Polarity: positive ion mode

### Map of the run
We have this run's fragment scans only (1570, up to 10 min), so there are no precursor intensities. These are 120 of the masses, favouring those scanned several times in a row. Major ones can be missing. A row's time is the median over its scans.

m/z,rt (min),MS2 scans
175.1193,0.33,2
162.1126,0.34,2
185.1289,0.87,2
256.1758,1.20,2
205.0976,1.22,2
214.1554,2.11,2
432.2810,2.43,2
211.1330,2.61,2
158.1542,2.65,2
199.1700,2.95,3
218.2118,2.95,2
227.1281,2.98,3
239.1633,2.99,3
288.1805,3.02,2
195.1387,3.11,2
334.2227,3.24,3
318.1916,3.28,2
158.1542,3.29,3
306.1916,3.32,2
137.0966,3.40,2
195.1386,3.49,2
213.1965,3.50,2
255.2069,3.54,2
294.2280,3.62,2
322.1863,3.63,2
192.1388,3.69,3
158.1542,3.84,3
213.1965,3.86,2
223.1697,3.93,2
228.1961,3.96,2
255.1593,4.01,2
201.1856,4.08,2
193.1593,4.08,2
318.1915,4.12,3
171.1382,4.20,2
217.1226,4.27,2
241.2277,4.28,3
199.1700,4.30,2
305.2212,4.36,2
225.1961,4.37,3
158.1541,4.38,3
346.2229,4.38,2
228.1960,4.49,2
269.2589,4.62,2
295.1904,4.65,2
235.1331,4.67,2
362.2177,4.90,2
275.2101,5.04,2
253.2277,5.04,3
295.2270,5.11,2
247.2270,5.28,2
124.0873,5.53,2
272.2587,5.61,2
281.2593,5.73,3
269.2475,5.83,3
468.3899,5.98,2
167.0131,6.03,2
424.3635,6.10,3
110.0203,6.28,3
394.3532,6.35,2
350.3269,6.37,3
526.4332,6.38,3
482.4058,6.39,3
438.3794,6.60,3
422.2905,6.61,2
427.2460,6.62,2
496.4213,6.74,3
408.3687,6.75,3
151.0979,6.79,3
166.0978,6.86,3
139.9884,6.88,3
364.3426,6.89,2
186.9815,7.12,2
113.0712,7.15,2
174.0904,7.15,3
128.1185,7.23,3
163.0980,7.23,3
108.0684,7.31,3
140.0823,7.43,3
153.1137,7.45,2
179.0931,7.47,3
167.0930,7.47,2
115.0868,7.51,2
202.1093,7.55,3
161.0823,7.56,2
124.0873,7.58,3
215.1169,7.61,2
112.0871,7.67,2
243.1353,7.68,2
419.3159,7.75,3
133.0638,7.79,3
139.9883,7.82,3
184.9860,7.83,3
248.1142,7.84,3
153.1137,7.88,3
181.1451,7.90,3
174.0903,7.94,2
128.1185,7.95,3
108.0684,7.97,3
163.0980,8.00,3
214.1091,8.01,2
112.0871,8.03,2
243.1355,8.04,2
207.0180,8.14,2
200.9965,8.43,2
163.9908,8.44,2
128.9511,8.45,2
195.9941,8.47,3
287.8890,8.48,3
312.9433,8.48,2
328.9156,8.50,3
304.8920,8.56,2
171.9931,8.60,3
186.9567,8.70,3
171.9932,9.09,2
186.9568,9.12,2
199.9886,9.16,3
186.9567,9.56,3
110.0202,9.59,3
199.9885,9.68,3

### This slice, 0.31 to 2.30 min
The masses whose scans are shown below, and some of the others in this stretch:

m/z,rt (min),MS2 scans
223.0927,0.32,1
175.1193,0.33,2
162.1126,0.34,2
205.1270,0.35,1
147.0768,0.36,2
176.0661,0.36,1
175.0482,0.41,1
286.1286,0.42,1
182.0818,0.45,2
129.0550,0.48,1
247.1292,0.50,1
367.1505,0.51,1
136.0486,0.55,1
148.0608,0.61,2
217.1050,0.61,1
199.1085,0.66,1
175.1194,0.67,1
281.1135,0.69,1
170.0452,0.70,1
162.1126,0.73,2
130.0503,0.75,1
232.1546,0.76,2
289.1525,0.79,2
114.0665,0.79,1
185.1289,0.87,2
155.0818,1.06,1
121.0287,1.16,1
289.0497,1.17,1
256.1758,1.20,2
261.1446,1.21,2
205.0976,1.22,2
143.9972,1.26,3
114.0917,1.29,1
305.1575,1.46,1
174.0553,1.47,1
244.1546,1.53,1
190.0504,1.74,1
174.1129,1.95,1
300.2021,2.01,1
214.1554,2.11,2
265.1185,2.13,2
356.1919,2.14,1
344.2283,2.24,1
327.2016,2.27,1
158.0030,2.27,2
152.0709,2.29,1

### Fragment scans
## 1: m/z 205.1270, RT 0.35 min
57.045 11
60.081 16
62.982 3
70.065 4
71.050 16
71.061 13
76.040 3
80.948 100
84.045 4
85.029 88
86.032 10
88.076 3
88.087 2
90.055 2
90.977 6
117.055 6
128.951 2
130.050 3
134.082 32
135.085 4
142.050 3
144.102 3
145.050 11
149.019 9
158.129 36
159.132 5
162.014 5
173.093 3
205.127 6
Ion formula C9H18NO4+; adduct and structure open. The selected precursor is its M+1 isotope peak.

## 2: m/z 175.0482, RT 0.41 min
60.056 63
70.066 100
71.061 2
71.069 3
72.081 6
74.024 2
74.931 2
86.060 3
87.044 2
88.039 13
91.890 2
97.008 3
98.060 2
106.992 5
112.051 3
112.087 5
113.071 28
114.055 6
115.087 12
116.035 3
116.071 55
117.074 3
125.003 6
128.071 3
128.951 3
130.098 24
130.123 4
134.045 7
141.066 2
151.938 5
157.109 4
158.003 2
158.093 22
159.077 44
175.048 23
Ion formula probably C7H8N2NaO2+. This ion alone may not settle the call.

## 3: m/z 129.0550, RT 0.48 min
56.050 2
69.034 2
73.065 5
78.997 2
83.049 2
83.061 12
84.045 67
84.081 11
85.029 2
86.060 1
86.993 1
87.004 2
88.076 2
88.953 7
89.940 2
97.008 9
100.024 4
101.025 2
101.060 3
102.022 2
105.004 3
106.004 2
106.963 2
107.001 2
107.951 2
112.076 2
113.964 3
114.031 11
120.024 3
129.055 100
By mass alone: 84.045 C4H6NO+, 83.061 C4H7N2+, 73.065 C4H9O+. Possible markers: 84.045 (glutamate or glutamine fragment). No formula scored well. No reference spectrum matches.

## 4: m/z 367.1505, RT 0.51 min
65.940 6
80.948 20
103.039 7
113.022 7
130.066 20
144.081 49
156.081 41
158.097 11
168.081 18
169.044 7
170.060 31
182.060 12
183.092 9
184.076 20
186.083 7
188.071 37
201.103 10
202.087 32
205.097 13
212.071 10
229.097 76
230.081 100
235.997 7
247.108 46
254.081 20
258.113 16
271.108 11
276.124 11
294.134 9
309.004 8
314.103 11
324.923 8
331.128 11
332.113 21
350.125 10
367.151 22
Likely 1-beta-D-Glucopyranosyl-L-tryptophan, NC(Cc1cn(C2OC(CO)C(O)C(O)C2O)c2ccccc12)C(=O)O or a close isomer (C17H22N2O7, [M+H]+). Confidence 0.74.
Peaks: m/z 103.039 C4H7O3+ | m/z 130.066 C9H8N+ | m/z 144.081 C10H10N+ | m/z 156.081 C11H10N+ | m/z 158.097 C11H12N+ | m/z 168.081 C12H10N+ | m/z 170.060 C11H8NO+ | m/z 182.060 C12H8NO+ | m/z 183.092 C12H11N2+ | m/z 184.076 C12H10NO+ | m/z 188.071 C11H10NO2+ | m/z 201.103 C12H13N2O+ | m/z 202.087 C12H12NO2+ | m/z 205.097 C11H13N2O2+ | m/z 229.097 C13H13N2O2+ | m/z 230.081 C13H12NO3+ | m/z 247.108 C13H15N2O3+ | m/z 254.081 C15H12NO3+ | m/z 258.113 C15H16NO3+ | m/z 271.108 C15H15N2O3+ | m/z 276.124 C15H18NO4+ (C2H5NO3 lost) | m/z 294.134 C15H20NO5+ (C2H3NO2 lost) | m/z 314.103 C17H16NO5+ (2 H2O + NH3 lost) | m/z 350.125 C17H20NO7+ (NH3 lost) | m/z 367.151 precursor

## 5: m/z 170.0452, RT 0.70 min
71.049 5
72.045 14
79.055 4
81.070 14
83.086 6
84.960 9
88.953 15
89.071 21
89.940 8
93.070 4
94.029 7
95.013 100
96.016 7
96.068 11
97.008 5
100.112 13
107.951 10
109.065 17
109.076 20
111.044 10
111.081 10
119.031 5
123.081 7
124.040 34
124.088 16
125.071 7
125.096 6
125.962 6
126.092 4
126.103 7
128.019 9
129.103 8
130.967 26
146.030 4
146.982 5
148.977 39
Ion formula C7H8NO4+; adduct and structure open. A better scan would help confirm this. Much of the strong signal is not assigned to this ion.

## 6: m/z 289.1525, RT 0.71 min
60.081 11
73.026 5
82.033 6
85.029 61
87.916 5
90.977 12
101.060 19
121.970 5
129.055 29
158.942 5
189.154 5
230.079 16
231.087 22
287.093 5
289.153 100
Likely formula C14H22N2O3 ([M+Na]+, ion C14H22N2NaO3+). Confidence 0.71. Class: Benzene and substituted derivatives. A better scan would help confirm this.
Peaks: m/z 60.081 C3H10N+ | m/z 85.029 C4H5O2+ | m/z 101.060 C5H9O2+ | m/z 129.055 C6H9O3+ | m/z 230.079 C11H13NNaO3+ (C3H9N lost) | m/z 231.087 C11H14NNaO3+• | m/z 289.153 precursor

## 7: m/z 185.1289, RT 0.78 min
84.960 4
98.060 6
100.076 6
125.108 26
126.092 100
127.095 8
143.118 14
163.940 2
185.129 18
Likely formula C9H16N2O2 ([M+H]+, ion C9H17N2O2+). Confidence 0.88.
Ranked candidates for C9H16N2O2 [M+H]+: N-[3-(2-oxopyrrolidin-1-yl)propyl]acetamide, CC(=O)NCCCN1CCCC1=O, p=0.44 | other, p=0.56
Peaks: m/z 98.060 C5H8NO+ (C4H9NO lost) | m/z 100.076 C5H10NO+ (C4H7NO lost) | m/z 125.108 C7H13N2+ (C2H4O2 lost) | m/z 126.092 C7H12NO+ (C2H5NO lost) | m/z 143.118 C7H15N2O+ (C2H2O lost) | m/z 185.129 precursor

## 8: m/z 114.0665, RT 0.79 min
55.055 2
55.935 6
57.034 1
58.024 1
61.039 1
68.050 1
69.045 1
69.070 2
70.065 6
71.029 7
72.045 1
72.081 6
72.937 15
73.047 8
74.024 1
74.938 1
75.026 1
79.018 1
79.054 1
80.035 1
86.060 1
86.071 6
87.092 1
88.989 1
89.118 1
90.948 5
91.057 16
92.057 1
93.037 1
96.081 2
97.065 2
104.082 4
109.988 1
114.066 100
Ion formula probably C4H8N3O+. This spectrum alone may not be enough to confirm it.

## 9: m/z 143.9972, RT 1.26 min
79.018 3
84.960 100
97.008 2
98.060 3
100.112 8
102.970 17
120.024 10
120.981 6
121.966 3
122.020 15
Reads as inorganic or metal-containing ion. A better scan would help confirm this. Confidence 0.78.

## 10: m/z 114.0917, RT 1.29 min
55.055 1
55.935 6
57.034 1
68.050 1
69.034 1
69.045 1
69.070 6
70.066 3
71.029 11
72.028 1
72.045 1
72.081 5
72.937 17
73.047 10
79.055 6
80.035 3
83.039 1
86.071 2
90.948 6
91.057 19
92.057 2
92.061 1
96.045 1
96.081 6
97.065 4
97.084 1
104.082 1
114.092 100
Likely formula C6H11NO ([M+H]+, ion C6H12NO+).

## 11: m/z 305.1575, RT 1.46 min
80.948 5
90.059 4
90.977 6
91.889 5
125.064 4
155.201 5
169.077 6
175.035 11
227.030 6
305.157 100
Ion formula C12H26NaO7+; adduct and structure open. This ion alone may not settle the call.

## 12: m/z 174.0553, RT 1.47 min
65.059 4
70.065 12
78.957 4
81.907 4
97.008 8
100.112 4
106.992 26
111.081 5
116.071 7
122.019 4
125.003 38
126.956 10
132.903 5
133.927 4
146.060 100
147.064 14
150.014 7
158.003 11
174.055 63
Ion formula probably C10H8NO2+. This spectrum alone may not be enough to confirm it.

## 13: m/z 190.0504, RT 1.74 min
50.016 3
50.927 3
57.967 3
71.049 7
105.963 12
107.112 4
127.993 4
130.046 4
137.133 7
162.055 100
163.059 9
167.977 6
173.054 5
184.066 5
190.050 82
[M+H]+ of C10H7NO3, probably Kynurenic acid, O=C(O)c1cc(=O)c2ccccc2[nH]1. Confidence 0.71. Class: Quinolines and derivatives. A better scan would help confirm this.
Ranked candidates for C10H7NO3 [M+H]+: Kynurenic acid, O=C(O)c1cc(=O)c2ccccc2[nH]1, p=0.71 | other, p=0.29
Peaks: m/z 162.055 C9H8NO2+ (CO lost) | m/z 190.050 precursor

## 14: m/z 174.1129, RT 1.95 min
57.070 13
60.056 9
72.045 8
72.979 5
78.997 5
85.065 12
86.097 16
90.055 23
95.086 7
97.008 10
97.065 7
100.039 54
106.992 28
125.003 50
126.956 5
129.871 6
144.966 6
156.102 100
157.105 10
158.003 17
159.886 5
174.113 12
Likely formula C8H15NO3 ([M+H]+, ion C8H16NO3+). Confidence 0.83.
Peaks: m/z 57.070 C4H9+ | m/z 72.045 C3H6NO+ | m/z 85.065 C5H9O+ (C3H7NO2 lost) | m/z 86.097 C5H12N+ (C3H4O3 lost) | m/z 90.055 C3H8NO2+ (C5H8O lost) | m/z 95.086 C7H11+ (CH5NO3 lost) | m/z 97.065 C6H9O+ (C2H7NO2 lost) | m/z 100.039 C4H6NO2+ (C4H10O lost) | m/z 156.102 C8H14NO2+ (H2O lost) | m/z 174.113 precursor

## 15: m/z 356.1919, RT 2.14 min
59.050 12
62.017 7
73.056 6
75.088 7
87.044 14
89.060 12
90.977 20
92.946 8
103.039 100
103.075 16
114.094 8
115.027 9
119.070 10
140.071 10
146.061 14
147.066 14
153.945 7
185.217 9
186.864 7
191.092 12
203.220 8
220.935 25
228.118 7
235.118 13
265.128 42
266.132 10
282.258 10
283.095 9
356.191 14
Ion formula probably C14H30NO9+. This spectrum alone may not be enough to confirm it. Confidence 0.65.
Peaks: m/z 59.050 C3H7O+ | m/z 87.044 C4H7O2+ | m/z 89.060 C4H9O2+ | m/z 103.039 C4H7O3+ | m/z 103.075 C5H11O2+ | m/z 119.070 C5H11O3+ | m/z 147.066 C6H11O4+ | m/z 191.092 C8H15O5+ | m/z 235.118 C10H19O6+ | m/z 265.128 C11H21O7+ (C3H9NO2 lost) | m/z 356.191 precursor

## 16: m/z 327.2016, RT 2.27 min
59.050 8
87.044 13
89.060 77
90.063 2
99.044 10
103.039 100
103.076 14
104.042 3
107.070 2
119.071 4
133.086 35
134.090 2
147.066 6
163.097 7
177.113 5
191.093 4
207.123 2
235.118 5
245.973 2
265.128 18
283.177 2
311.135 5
[M+H]+ of C14H30O8, probably heptaethylene glycol, OCCOCCOCCOCCOCCOCCOCCO. Confidence 0.79.
Ranked candidates for C14H30O8 [M+H]+: heptaethylene glycol, OCCOCCOCCOCCOCCOCCOCCO, p=0.79 | other, p=0.21
Peaks: m/z 59.050 C3H7O+ | m/z 87.044 C4H7O2+ | m/z 89.060 C4H9O2+ (piece *CCOCCO) | m/z 99.044 C5H7O2+ | m/z 103.039 C4H7O3+ | m/z 103.076 C5H11O2+ | m/z 119.071 C5H11O3+ (piece *COCCOCCO) | m/z 133.086 C6H13O3+ (piece *CCOCCOCCO) | m/z 147.066 C6H11O4+ | m/z 163.097 C7H15O4+ (piece *COCCOCCOCCO) | m/z 177.113 C8H17O4+ (piece *CCOCCOCCOCCO) | m/z 265.128 C11H21O7+

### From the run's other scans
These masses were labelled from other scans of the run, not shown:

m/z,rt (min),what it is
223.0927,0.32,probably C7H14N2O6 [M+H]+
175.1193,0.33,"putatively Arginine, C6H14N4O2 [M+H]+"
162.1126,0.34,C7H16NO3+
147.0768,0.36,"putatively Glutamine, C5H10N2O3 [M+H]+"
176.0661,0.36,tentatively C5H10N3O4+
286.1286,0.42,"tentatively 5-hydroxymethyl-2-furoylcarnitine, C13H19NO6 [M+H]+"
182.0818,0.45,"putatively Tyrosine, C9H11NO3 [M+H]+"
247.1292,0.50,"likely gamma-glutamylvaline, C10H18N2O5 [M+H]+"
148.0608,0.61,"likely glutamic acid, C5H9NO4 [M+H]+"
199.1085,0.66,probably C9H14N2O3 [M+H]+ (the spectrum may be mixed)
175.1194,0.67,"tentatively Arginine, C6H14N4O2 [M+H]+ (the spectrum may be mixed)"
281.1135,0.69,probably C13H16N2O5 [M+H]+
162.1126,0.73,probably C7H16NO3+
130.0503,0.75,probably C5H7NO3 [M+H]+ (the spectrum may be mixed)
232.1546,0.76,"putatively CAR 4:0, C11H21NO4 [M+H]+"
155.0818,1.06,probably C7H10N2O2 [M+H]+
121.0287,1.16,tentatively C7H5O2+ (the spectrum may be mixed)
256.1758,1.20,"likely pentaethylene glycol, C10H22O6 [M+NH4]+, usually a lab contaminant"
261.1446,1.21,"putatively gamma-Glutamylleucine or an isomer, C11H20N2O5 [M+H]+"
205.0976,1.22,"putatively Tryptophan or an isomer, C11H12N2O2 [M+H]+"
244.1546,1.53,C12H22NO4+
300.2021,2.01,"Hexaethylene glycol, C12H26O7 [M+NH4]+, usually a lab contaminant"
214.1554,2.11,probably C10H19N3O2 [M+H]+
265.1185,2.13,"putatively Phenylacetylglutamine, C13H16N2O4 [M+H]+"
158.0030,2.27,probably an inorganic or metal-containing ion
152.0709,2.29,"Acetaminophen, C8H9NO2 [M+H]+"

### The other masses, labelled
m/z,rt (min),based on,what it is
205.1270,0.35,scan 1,perhaps an isotope peak of C9H18NO4+
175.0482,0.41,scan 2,tentatively C7H8N2NaO2+
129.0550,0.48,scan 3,unknown
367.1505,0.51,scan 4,"likely 1-beta-D-Glucopyranosyl-L-tryptophan or an isomer, C17H22N2O7 [M+H]+"
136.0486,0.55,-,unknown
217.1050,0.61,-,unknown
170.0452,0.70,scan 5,probably C7H8NO4+ (the spectrum may be mixed)
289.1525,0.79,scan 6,probably C14H22N2O3 [M+Na]+
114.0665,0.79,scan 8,tentatively C4H8N3O+
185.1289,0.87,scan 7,probably C9H16N2O2 [M+H]+
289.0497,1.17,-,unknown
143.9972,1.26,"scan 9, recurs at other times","probably an inorganic or metal-containing ion (perhaps background, or a peak's tail)"
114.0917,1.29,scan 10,probably C6H11NO [M+H]+
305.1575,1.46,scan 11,probably C12H26NaO7+
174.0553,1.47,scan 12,tentatively C10H8NO2+
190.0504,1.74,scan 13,"likely Kynurenic acid, C10H7NO3 [M+H]+"
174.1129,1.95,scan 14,probably C8H15NO3 [M+H]+
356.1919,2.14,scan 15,tentatively C14H30NO9+
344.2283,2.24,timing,"probably [M+NH4]+ of the molecule that gives 327.2016 (likely heptaethylene glycol), usually a lab contaminant"
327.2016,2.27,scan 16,"likely heptaethylene glycol, C14H30O8 [M+H]+, usually a lab contaminant"

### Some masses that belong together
- At 2.27 min, 2 masses probably come from one molecule, likely heptaethylene glycol (C14H30O8), usually a lab contaminant: 327.2016 [M+H]+ and 344.2283 [M+NH4]+.